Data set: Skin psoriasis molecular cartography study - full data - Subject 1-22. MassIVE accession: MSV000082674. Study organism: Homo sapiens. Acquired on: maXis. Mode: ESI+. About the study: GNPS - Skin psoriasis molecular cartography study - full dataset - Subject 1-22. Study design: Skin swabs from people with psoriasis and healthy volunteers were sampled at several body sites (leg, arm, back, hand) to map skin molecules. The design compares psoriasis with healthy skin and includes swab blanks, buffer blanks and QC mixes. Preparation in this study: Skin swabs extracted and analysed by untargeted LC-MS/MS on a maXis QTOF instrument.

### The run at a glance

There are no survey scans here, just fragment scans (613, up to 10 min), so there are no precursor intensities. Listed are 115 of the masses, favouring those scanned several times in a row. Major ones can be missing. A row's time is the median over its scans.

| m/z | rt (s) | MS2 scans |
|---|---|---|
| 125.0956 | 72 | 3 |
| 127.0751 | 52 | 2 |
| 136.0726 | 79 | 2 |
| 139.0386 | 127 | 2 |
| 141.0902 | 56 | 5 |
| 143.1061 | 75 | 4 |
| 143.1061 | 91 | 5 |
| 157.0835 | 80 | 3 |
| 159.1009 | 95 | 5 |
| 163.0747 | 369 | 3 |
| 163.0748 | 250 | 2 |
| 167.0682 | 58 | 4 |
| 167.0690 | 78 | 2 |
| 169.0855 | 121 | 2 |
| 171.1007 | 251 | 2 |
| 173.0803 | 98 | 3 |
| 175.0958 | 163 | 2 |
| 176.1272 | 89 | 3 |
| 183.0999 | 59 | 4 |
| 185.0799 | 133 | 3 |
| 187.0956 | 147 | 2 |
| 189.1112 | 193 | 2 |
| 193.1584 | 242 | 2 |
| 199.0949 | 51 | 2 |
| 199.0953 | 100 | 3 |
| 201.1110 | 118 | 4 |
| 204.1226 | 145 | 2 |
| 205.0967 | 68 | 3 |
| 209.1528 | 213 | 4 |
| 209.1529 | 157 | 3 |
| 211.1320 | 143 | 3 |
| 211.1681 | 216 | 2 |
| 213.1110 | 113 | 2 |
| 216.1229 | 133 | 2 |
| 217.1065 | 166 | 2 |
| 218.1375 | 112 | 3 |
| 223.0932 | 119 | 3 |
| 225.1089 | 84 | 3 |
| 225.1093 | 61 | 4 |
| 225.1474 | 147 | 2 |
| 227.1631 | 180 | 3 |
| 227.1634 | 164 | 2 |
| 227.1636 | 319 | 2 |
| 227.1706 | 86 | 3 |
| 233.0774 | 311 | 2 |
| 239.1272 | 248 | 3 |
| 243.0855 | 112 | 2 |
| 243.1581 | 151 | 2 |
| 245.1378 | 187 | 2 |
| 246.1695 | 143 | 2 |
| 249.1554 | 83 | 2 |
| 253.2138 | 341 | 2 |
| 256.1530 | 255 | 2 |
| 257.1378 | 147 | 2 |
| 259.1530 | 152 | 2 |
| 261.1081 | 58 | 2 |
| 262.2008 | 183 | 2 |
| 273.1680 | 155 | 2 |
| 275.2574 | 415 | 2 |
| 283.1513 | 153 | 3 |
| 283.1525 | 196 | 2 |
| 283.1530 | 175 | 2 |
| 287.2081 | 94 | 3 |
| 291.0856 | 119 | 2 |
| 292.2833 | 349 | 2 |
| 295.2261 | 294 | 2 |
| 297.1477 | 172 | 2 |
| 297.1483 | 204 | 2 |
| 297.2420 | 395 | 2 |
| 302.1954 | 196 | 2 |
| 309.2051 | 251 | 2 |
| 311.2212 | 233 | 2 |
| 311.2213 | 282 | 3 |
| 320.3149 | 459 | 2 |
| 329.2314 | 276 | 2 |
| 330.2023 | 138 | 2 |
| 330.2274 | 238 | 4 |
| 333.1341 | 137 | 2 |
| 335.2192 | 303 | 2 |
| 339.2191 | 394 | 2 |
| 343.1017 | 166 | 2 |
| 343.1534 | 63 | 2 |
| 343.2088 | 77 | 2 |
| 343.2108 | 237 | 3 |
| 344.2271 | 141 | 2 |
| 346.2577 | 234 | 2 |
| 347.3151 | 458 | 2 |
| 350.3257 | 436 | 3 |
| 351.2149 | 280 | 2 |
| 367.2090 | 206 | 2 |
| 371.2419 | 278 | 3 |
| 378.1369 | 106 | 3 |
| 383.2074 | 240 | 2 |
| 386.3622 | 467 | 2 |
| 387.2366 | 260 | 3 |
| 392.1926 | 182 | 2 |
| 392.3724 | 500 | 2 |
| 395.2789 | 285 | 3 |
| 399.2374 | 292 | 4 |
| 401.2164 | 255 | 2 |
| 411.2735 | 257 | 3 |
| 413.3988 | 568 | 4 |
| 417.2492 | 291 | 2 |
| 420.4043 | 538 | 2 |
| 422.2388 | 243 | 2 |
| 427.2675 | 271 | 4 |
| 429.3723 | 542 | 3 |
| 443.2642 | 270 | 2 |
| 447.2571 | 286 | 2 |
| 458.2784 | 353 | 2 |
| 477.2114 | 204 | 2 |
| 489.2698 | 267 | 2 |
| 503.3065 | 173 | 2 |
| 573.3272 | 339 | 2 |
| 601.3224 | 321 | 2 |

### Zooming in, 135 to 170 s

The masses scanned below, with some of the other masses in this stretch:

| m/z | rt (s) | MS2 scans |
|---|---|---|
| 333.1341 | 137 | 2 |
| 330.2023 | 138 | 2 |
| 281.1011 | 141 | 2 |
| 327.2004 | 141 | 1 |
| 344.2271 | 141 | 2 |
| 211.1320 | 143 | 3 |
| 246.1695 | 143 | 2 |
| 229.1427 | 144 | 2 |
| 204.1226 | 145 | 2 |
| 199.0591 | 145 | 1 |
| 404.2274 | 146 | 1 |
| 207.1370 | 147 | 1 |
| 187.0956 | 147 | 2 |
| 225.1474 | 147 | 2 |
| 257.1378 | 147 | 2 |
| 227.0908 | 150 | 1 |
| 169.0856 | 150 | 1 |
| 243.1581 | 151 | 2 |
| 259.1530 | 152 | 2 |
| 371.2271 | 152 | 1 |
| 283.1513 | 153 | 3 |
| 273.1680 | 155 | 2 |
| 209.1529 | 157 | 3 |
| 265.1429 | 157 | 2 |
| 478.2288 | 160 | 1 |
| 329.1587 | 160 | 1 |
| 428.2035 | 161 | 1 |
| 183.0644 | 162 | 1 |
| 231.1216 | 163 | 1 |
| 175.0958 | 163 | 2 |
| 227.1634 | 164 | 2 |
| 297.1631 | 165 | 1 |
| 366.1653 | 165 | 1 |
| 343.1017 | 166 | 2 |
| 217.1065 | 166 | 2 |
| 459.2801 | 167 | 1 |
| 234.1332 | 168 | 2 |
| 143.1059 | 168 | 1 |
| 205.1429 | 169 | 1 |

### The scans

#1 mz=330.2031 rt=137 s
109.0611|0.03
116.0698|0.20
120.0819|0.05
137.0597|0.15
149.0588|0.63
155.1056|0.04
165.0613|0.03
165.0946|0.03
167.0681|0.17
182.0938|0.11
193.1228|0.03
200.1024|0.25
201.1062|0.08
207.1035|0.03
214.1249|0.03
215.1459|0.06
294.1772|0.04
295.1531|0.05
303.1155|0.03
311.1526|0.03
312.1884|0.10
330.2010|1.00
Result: Likely formula C18H29NO3 ([M+Na]+, ion C18H29NNaO3+). A better scan would help confirm this. Estimated probability 0.71.
Peak formulas, by exact mass: 109.0611 C5H10NaO+ | 116.0698 C5H10NO2+ | 137.0597 C8H9O2+ | 149.0588 C9H9O2+ | 155.1056 C9H15O2+ | 167.0681 C7H12NaO3+ | 182.0938 C11H13NNa+ | 193.1228 C12H17O2+ | 200.1024 C11H15NNaO+ | 330.2010 C18H29NNaO3+ (precursor)

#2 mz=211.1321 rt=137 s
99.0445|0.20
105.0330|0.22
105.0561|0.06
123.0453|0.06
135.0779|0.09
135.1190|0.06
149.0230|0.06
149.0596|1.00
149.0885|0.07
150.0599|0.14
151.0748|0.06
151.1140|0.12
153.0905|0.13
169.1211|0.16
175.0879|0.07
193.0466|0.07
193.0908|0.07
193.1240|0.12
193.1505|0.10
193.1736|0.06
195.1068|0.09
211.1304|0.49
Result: Likely formula C12H18O3 ([M+H]+, ion C12H19O3+). A better scan would help confirm this. Estimated probability 0.87.
Peak formulas, by exact mass: 99.0445 C5H7O2+ | 105.0330 C7H5O+ | 149.0596 C9H9O2+ | 151.0748 C9H11O2+ (loss of C3H8O) | 153.0905 C9H13O2+ (loss of C3H6O) | 169.1211 C10H17O2+ (loss of C2H2O) | 211.1304 C12H19O3+ (precursor)

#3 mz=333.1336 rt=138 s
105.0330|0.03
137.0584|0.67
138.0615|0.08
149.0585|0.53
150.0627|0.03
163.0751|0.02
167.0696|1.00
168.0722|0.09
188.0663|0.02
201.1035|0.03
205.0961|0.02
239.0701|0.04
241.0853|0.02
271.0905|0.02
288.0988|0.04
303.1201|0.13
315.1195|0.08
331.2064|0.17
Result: The ion is C18H21O6+. Estimated probability 1.00.
Peak formulas, by exact mass: 137.0584 C8H9O2+ | 149.0585 C9H9O2+ | 167.0696 C9H11O3+ | 239.0701 C15H11O3+ | 303.1201 C17H19O5+ (loss of CH2O) | 315.1195 C18H19O5+ (loss of H2O)

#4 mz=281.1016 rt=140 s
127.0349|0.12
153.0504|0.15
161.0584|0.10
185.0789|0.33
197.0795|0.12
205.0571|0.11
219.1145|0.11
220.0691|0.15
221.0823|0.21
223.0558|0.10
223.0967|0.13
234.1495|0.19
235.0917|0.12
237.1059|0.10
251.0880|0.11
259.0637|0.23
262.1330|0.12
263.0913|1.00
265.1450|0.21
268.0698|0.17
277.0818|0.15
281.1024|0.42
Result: Tentative composition C14H17O6+.

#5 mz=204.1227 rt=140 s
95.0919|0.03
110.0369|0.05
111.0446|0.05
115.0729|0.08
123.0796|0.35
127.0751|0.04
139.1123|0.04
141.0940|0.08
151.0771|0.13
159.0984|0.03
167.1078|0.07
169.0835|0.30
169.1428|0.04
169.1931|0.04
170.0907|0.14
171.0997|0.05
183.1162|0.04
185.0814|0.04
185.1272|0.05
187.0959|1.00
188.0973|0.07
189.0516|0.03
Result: Likely formula C9H14O4 ([M+NH4]+, ion C9H18NO4+). A better scan would help confirm this. Estimated probability 0.92.
Peak formulas, by exact mass: 111.0446 C6H7O2+ | 123.0796 C8H11O+ | 187.0959 C9H15O4+ (loss of NH3)

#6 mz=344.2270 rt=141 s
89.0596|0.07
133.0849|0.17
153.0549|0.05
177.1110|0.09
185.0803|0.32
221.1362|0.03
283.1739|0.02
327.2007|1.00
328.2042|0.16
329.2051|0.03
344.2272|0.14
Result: C14H30O8, seen as [M+NH4]+; assigned to heptaethylene glycol, OCCOCCOCCOCCOCCOCCOCCO. Estimated probability 0.95.
Candidates for C14H30O8 [M+NH4]+, with the chance of each: heptaethylene glycol, OCCOCCOCCOCCOCCOCCOCCO (95%) | not listed (5%)
Peak formulas, by exact mass: 89.0596 C4H9O2+ (piece *CCOCCO) | 133.0849 C6H13O3+ (piece *CCOCCOCCO) | 153.0549 C8H9O3+ | 177.1110 C8H17O4+ (piece *CCOCCOCCOCCO) | 185.0803 C9H13O4+ | 327.2007 C14H31O8+ (loss of NH3) | 344.2272 C14H34NO8+ (precursor)

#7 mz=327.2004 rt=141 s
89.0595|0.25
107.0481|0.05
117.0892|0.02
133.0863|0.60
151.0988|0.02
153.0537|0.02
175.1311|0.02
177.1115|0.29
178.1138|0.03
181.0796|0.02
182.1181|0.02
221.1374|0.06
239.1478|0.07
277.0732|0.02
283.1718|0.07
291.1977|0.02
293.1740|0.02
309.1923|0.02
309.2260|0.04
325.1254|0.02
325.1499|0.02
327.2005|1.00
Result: Appears at about the same time as scan 6, and together they fit one molecule, C14H30O8, as [M+NH4]+ there and [M+H]+ here. The ion is then C14H31O8+.
Peak formulas, by exact mass: 89.0595 C4H9O2+ | 107.0481 C7H7O+ | 133.0863 C6H13O3+ | 177.1115 C8H17O4+ | 221.1374 C10H21O5+ | 239.1478 C10H23O6+ (loss of C4H8O2) | 283.1718 C12H27O7+ (loss of C2H4O) | 327.2005 C14H31O8+ (precursor)

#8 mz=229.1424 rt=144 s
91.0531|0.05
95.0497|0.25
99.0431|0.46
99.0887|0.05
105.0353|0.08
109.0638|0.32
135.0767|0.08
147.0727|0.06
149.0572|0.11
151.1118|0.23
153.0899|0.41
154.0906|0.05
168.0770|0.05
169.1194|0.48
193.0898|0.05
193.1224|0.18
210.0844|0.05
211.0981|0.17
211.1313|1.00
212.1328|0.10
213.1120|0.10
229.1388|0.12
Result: Likely formula C12H20O4 ([M+H]+, ion C12H21O4+). Estimated probability 0.96.
Peak formulas, by exact mass: 91.0531 C7H7+ | 95.0497 C6H7O+ | 99.0431 C5H7O2+ | 109.0638 C7H9O+ | 151.1118 C10H15O+ (loss of C2H6O3) | 153.0899 C9H13O2+ (loss of C3H8O2) | 193.1224 C12H17O2+ (loss of 2 H2O) | 211.1313 C12H19O3+ (loss of H2O) | 213.1120 C11H17O4+ (loss of CH4)

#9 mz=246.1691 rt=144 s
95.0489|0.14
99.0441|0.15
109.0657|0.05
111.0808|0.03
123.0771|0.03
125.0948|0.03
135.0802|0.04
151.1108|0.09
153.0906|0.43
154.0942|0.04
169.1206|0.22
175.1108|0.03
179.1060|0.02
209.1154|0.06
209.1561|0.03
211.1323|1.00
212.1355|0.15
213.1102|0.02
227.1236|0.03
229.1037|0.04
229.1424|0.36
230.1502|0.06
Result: Comes out with scan 8, and together they fit one molecule, C12H20O4, as [M+H]+ there and [M+NH4]+ here. So this ion is probably C12H24NO4+.
Peak formulas, by exact mass: 95.0489 C6H7O+ | 99.0441 C5H7O2+ | 135.0802 C9H11O+ | 151.1108 C10H15O+ | 153.0906 C9H13O2+ | 169.1206 C10H17O2+ (loss of C2H7NO2) | 211.1323 C12H19O3+ (loss of H2O + NH3) | 229.1424 C12H21O4+ (loss of NH3)

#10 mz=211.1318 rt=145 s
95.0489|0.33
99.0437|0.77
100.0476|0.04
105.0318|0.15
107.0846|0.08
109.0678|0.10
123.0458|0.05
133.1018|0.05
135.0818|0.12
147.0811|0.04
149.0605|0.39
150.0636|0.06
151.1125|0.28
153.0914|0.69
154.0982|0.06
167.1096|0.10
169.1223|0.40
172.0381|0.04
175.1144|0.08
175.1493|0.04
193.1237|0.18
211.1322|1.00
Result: Comes out with scan 8, and the two masses fit one molecule, C12H20O4, as [M+H]+ there and [M+H-H2O]+ here. That would make the ion C12H19O3+.
Peak formulas, by exact mass: 95.0489 C6H7O+ | 99.0437 C5H7O2+ | 105.0318 C7H5O+ | 107.0846 C8H11+ | 133.1018 C10H13+ (loss of C2H6O3) | 153.0914 C9H13O2+ (loss of C3H6O) | 169.1223 C10H17O2+ (loss of C2H2O) | 211.1322 C12H19O3+ (precursor)

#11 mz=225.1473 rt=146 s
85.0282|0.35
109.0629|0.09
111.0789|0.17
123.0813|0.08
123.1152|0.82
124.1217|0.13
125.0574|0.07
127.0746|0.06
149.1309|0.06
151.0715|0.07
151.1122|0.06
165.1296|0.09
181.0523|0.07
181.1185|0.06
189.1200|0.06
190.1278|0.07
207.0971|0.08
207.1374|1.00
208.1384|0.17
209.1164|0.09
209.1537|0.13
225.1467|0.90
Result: The ion is C13H21O3+. Estimated probability 0.93.
Peak formulas, by exact mass: 85.0282 C4H5O2+ | 111.0789 C7H11O+ | 123.1152 C9H15+ | 127.0746 C7H11O2+ (loss of C6H10O) | 149.1309 C11H17+ (loss of C2H4O3) | 151.1122 C10H15O+ (loss of C3H6O2) | 207.1374 C13H19O2+ (loss of H2O) | 209.1164 C12H17O3+ (loss of CH4) | 225.1467 C13H21O3+ (precursor)

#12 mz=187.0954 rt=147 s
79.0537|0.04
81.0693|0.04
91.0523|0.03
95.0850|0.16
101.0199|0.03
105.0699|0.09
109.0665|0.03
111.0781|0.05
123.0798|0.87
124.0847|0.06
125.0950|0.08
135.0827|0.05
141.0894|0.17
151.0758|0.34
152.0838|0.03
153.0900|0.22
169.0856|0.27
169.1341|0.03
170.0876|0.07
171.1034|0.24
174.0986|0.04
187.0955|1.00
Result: Comes out with scan 5, and together they fit one molecule, C9H14O4, as [M+NH4]+ there and [M+H]+ here. So this ion is probably C9H15O4+.
Peak formulas, by exact mass: 79.0537 C6H7+ | 81.0693 C6H9+ | 95.0850 C7H11+ (loss of C2H4O4) | 105.0699 C8H9+ | 123.0798 C8H11O+ (loss of CH2O2 + H2O) | 125.0950 C8H13O+ (loss of CH2O3) | 141.0894 C8H13O2+ (loss of CH2O2) | 151.0758 C9H11O2+ (loss of 2 H2O) | 169.0856 C9H13O3+ (loss of H2O) | 187.0955 C9H15O4+ (precursor)

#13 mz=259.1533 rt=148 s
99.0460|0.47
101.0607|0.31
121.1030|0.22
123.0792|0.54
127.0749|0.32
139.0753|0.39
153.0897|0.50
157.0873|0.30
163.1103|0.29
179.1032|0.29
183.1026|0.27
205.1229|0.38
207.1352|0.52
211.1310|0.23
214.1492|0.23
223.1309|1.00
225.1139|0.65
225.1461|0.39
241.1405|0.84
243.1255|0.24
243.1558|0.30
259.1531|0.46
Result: Likely formula C13H22O5 ([M+H]+, ion C13H23O5+).

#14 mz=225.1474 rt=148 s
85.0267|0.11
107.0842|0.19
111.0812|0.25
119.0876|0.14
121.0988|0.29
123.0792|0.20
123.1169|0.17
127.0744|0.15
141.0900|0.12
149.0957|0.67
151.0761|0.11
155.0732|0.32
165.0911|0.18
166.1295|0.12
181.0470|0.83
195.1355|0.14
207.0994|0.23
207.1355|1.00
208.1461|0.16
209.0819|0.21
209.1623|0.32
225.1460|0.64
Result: Tentative composition C13H21O3+. Estimated probability 0.85.
Peak formulas, by exact mass: 107.0842 C8H11+ | 111.0812 C7H11O+ | 123.0792 C8H11O+ | 123.1169 C9H15+ | 127.0744 C7H11O2+ (loss of C6H10O) | 141.0900 C8H13O2+ (loss of C5H8O) | 149.0957 C10H13O+ (loss of C3H8O2) | 165.0911 C10H13O2+ (loss of C3H8O) | 207.1355 C13H19O2+ (loss of H2O) | 208.1461 C13H20O2+• | 225.1460 C13H21O3+ (precursor)

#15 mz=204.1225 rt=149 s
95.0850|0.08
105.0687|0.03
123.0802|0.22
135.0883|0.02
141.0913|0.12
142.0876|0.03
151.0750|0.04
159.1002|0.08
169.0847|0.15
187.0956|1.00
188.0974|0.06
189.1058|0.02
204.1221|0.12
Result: The ion is C9H18NO4+. Estimated probability 1.00.
Peak formulas, by exact mass: 95.0850 C7H11+ | 123.0802 C8H11O+ | 141.0913 C8H13O2+ (loss of CH5NO2) | 159.1002 C8H15O3+ (loss of CH3NO) | 169.0847 C9H13O3+ (loss of H2O + NH3) | 187.0956 C9H15O4+ (loss of NH3) | 204.1221 C9H18NO4+ (precursor)

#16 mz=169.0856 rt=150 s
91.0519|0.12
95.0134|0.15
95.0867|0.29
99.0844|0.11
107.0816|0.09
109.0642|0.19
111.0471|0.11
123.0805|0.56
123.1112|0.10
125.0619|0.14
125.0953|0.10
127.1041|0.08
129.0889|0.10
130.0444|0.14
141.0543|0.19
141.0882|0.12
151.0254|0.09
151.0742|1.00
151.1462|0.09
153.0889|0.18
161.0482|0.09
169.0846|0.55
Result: Likely formula C9H12O3 ([M+H]+, ion C9H13O3+). Estimated probability 0.84.
Peak formulas, by exact mass: 95.0134 C5H3O2+ (loss of C4H10O) | 109.0642 C7H9O+ (loss of C2H4O2) | 123.0805 C8H11O+ (loss of CH2O2) | 125.0953 C8H13O+ (loss of CO2) | 141.0543 C7H9O3+ (loss of C2H4) | 151.0742 C9H11O2+ (loss of H2O) | 169.0846 C9H13O3+ (precursor)

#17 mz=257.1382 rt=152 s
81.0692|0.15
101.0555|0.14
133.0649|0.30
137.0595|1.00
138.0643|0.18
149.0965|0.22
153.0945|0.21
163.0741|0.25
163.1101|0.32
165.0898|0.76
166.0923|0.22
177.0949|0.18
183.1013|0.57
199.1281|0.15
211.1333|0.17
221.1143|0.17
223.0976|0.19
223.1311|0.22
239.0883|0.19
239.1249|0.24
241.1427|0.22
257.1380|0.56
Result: Tentative composition C13H21O5+. A better scan would help confirm this. Estimated probability 0.80.
Peak formulas, by exact mass: 81.0692 C6H9+ | 133.0649 C9H9O+ | 137.0595 C8H9O2+ | 149.0965 C10H13O+ | 163.0741 C10H11O2+ | 163.1101 C11H15O+ (loss of C2H6O4) | 165.0898 C10H13O2+ (loss of C3H8O3) | 183.1013 C10H15O3+ (loss of C3H6O2) | 211.1333 C12H19O3+ (loss of CH2O2) | 239.1249 C13H19O4+ (loss of H2O) | 257.1380 C13H21O5+ (precursor)

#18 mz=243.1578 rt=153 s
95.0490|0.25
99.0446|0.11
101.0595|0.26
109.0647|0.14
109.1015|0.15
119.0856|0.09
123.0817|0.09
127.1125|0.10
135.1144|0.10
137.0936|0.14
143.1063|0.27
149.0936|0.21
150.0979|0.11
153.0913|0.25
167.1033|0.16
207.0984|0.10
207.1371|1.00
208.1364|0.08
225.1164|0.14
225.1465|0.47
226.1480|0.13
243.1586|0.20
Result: Likely formula C13H22O4 ([M+H]+, ion C13H23O4+). Estimated probability 0.93.
Peak formulas, by exact mass: 95.0490 C6H7O+ | 99.0446 C5H7O2+ | 101.0595 C5H9O2+ | 109.0647 C7H9O+ | 109.1015 C8H13+ | 119.0856 C9H11+ | 143.1063 C8H15O2+ | 153.0913 C9H13O2+ (loss of C4H10O2) | 207.1371 C13H19O2+ (loss of 2 H2O) | 225.1465 C13H21O3+ (loss of H2O) | 243.1586 C13H23O4+ (precursor)

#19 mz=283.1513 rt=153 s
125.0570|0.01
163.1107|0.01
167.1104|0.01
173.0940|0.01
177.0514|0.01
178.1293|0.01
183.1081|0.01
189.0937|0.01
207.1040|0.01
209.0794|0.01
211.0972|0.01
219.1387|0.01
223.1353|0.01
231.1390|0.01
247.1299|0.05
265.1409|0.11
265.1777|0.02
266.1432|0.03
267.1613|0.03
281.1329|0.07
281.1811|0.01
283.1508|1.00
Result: Tentative composition C13H24NaO5+.

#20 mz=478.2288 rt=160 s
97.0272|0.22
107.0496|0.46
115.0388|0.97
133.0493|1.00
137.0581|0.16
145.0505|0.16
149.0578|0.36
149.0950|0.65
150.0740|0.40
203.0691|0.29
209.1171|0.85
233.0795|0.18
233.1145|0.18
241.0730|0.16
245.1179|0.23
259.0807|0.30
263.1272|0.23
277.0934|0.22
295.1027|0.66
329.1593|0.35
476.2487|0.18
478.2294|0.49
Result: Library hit: O(CC1OC(OC(C)CCc2ccc(O)cc2)C(O)C(O)C1O)C1OCC(O)(CO)C1O; C21H32O11; [M+NH4]+. A positional isomer or stereoisomer could give the same spectrum.
Peak formulas, by exact mass: 97.0272 C5H5O2+ | 107.0496 C7H7O+ | 115.0388 C5H7O3+ | 133.0493 C5H9O4+ | 145.0505 C9H7NO+• | 149.0578 C9H9O2+ | 149.0950 C10H13O+ | 203.0691 C12H11O3+ | 209.1171 C12H17O3+ | 233.0795 C13H13O4+ | 233.1145 C14H17O3+ | 241.0730 C14H11NO3+• | 245.1179 C15H17O3+ | 259.0807 C11H15O7+ | 295.1027 C11H19O9+ | 329.1593 C16H25O7+ | 478.2294 C21H36NO11+ (precursor)

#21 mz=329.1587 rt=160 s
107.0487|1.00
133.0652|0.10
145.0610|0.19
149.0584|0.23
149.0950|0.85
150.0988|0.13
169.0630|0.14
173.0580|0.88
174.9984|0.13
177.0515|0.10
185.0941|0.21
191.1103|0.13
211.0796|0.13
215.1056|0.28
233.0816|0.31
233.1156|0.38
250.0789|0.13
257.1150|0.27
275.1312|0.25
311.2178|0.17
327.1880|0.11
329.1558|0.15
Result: Likely formula C16H24O7 ([M+H]+, ion C16H25O7+). Estimated probability 0.95.
Candidates for C16H24O7 [M+H]+, with the chance of each: Rhododendrin, CC(CCc1ccc(O)cc1)OC1OC(CO)C(O)C(O)C1O (24%) | CC(O)CCc1ccc(OC2OC(CO)C(O)C(O)C2O)cc1 (3%) | not listed (73%)
Peak formulas, by exact mass: 107.0487 C7H7O+ | 133.0652 C9H9O+ | 149.0584 C9H9O2+ | 149.0950 C10H13O+ | 169.0630 C12H9O+ | 173.0580 C11H9O2+ | 185.0941 C13H13O+ | 211.0796 C7H15O7+ | 215.1056 C14H15O2+ | 233.1156 C14H17O3+ | 257.1150 C16H17O3+ | 329.1558 C16H25O7+ (precursor)

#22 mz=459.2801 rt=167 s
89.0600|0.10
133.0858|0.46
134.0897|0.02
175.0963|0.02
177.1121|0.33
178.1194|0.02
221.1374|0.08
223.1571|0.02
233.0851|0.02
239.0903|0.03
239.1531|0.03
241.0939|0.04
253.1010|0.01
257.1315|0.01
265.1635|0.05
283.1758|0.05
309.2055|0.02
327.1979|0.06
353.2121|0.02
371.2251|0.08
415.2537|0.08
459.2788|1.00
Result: Tentative: decaethylene glycol (C20H42O11, [M+H]+), OCCOCCOCCOCCOCCOCCOCCOCCOCCOCCO, or a close isomer.
Peak formulas, by exact mass: 89.0600 C4H9O2+ | 133.0858 C6H13O3+ | 175.0963 C8H15O4+ | 177.1121 C8H17O4+ | 221.1374 C10H21O5+ | 265.1635 C12H25O6+ | 283.1758 C12H27O7+ | 327.1979 C14H31O8+ | 371.2251 C16H35O9+ (loss of C4H8O2) | 415.2537 C18H39O10+ (loss of C2H4O) | 459.2788 C20H43O11+ (precursor)

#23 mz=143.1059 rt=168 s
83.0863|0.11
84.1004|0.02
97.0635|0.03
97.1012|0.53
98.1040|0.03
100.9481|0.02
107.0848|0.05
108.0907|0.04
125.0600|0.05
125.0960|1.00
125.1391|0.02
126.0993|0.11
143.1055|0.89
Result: Likely formula C8H14O2 ([M+H]+, ion C8H15O2+). Estimated probability 0.98.
Candidates for C8H14O2 [M+H]+, with the chance of each: CCCC1CCCC(=O)O1 (21%) | gamma-Octanolactone, CCCCC1CCC(=O)O1 (12%) | not listed (67%)
Peak formulas, by exact mass: 83.0863 C6H11+ (loss of C2H4O2) | 97.1012 C7H13+ (loss of CH2O2) | 107.0848 C8H11+ (loss of 2 H2O) | 125.0960 C8H13O+ (loss of H2O) | 143.1055 C8H15O2+ (precursor)

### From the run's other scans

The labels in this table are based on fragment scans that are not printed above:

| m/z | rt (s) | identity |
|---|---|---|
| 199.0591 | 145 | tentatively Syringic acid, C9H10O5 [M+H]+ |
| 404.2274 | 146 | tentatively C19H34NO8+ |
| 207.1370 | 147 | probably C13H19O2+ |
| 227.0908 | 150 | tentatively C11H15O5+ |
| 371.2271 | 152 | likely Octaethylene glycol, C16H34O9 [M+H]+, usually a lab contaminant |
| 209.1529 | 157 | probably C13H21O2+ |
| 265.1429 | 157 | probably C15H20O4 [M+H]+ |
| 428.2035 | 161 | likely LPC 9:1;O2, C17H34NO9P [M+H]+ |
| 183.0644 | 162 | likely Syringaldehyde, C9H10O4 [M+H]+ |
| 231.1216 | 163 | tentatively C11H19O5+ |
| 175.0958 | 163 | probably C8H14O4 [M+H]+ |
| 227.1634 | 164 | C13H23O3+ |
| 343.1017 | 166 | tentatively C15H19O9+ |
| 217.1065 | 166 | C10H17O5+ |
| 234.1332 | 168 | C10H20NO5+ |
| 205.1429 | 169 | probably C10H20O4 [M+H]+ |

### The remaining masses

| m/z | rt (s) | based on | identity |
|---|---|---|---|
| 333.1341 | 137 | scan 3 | C18H21O6+ |
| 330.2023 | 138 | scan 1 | probably C18H29NO3 [M+Na]+ |
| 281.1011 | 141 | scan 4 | tentatively C14H17O6+ |
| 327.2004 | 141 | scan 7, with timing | probably [M+H]+ of the molecule that gives 344.2271 (heptaethylene glycol), usually a lab contaminant |
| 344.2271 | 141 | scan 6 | heptaethylene glycol, C14H30O8 [M+NH4]+, usually a lab contaminant |
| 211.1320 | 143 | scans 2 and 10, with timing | probably [M+H-H2O]+ of the molecule that gives 229.1427 (C12H20O4) |
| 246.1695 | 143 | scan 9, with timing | probably [M+NH4]+ of the molecule that gives 229.1427 (C12H20O4) |
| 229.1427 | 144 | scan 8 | probably C12H20O4 [M+H]+ |
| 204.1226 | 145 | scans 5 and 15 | probably C9H14O4 [M+NH4]+ |
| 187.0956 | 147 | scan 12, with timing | probably [M+H]+ of the molecule that gives 204.1226 (C9H14O4) |
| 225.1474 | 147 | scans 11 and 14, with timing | probably [M+H-H2O]+ of the molecule that gives 243.1581 (C13H22O4) |
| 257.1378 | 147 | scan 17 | tentatively C13H21O5+ |
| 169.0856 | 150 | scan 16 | probably C9H12O3 [M+H]+ |
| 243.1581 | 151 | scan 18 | probably C13H22O4 [M+H]+ |
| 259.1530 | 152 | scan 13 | probably C13H22O5 [M+H]+ |
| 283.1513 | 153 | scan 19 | tentatively C13H24NaO5+ |
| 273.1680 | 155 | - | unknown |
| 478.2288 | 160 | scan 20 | putatively CC(CCc1ccc(O)cc1)OC1OC(COC2OCC(O)(CO)C2O)C(O)C(O)C1O or an isomer, C21H32O11 [M+NH4]+ |
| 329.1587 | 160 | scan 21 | probably C16H24O7 [M+H]+ |
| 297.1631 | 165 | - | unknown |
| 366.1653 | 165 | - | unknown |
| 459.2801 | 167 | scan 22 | tentatively decaethylene glycol or an isomer, C20H42O11 [M+H]+, usually a lab contaminant |
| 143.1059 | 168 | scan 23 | probably C8H14O2 [M+H]+ |

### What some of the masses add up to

- At 141 s, 2 masses probably come from one molecule, heptaethylene glycol (C14H30O8), usually a lab contaminant: 344.2271 [M+NH4]+ and 327.2004 [M+H]+.
- At 144 s, 3 masses probably come from one molecule, C12H20O4: 229.1427 [M+H]+, 246.1695 [M+NH4]+ and 211.1320 [M+H-H2O]+.
- At 145 s, 2 masses probably come from one molecule, C9H14O4: 204.1226 [M+NH4]+ and 187.0956 [M+H]+.
- At 151 s, 2 masses probably come from one molecule, C13H22O4: 243.1581 [M+H]+ and 225.1474 [M+H-H2O]+.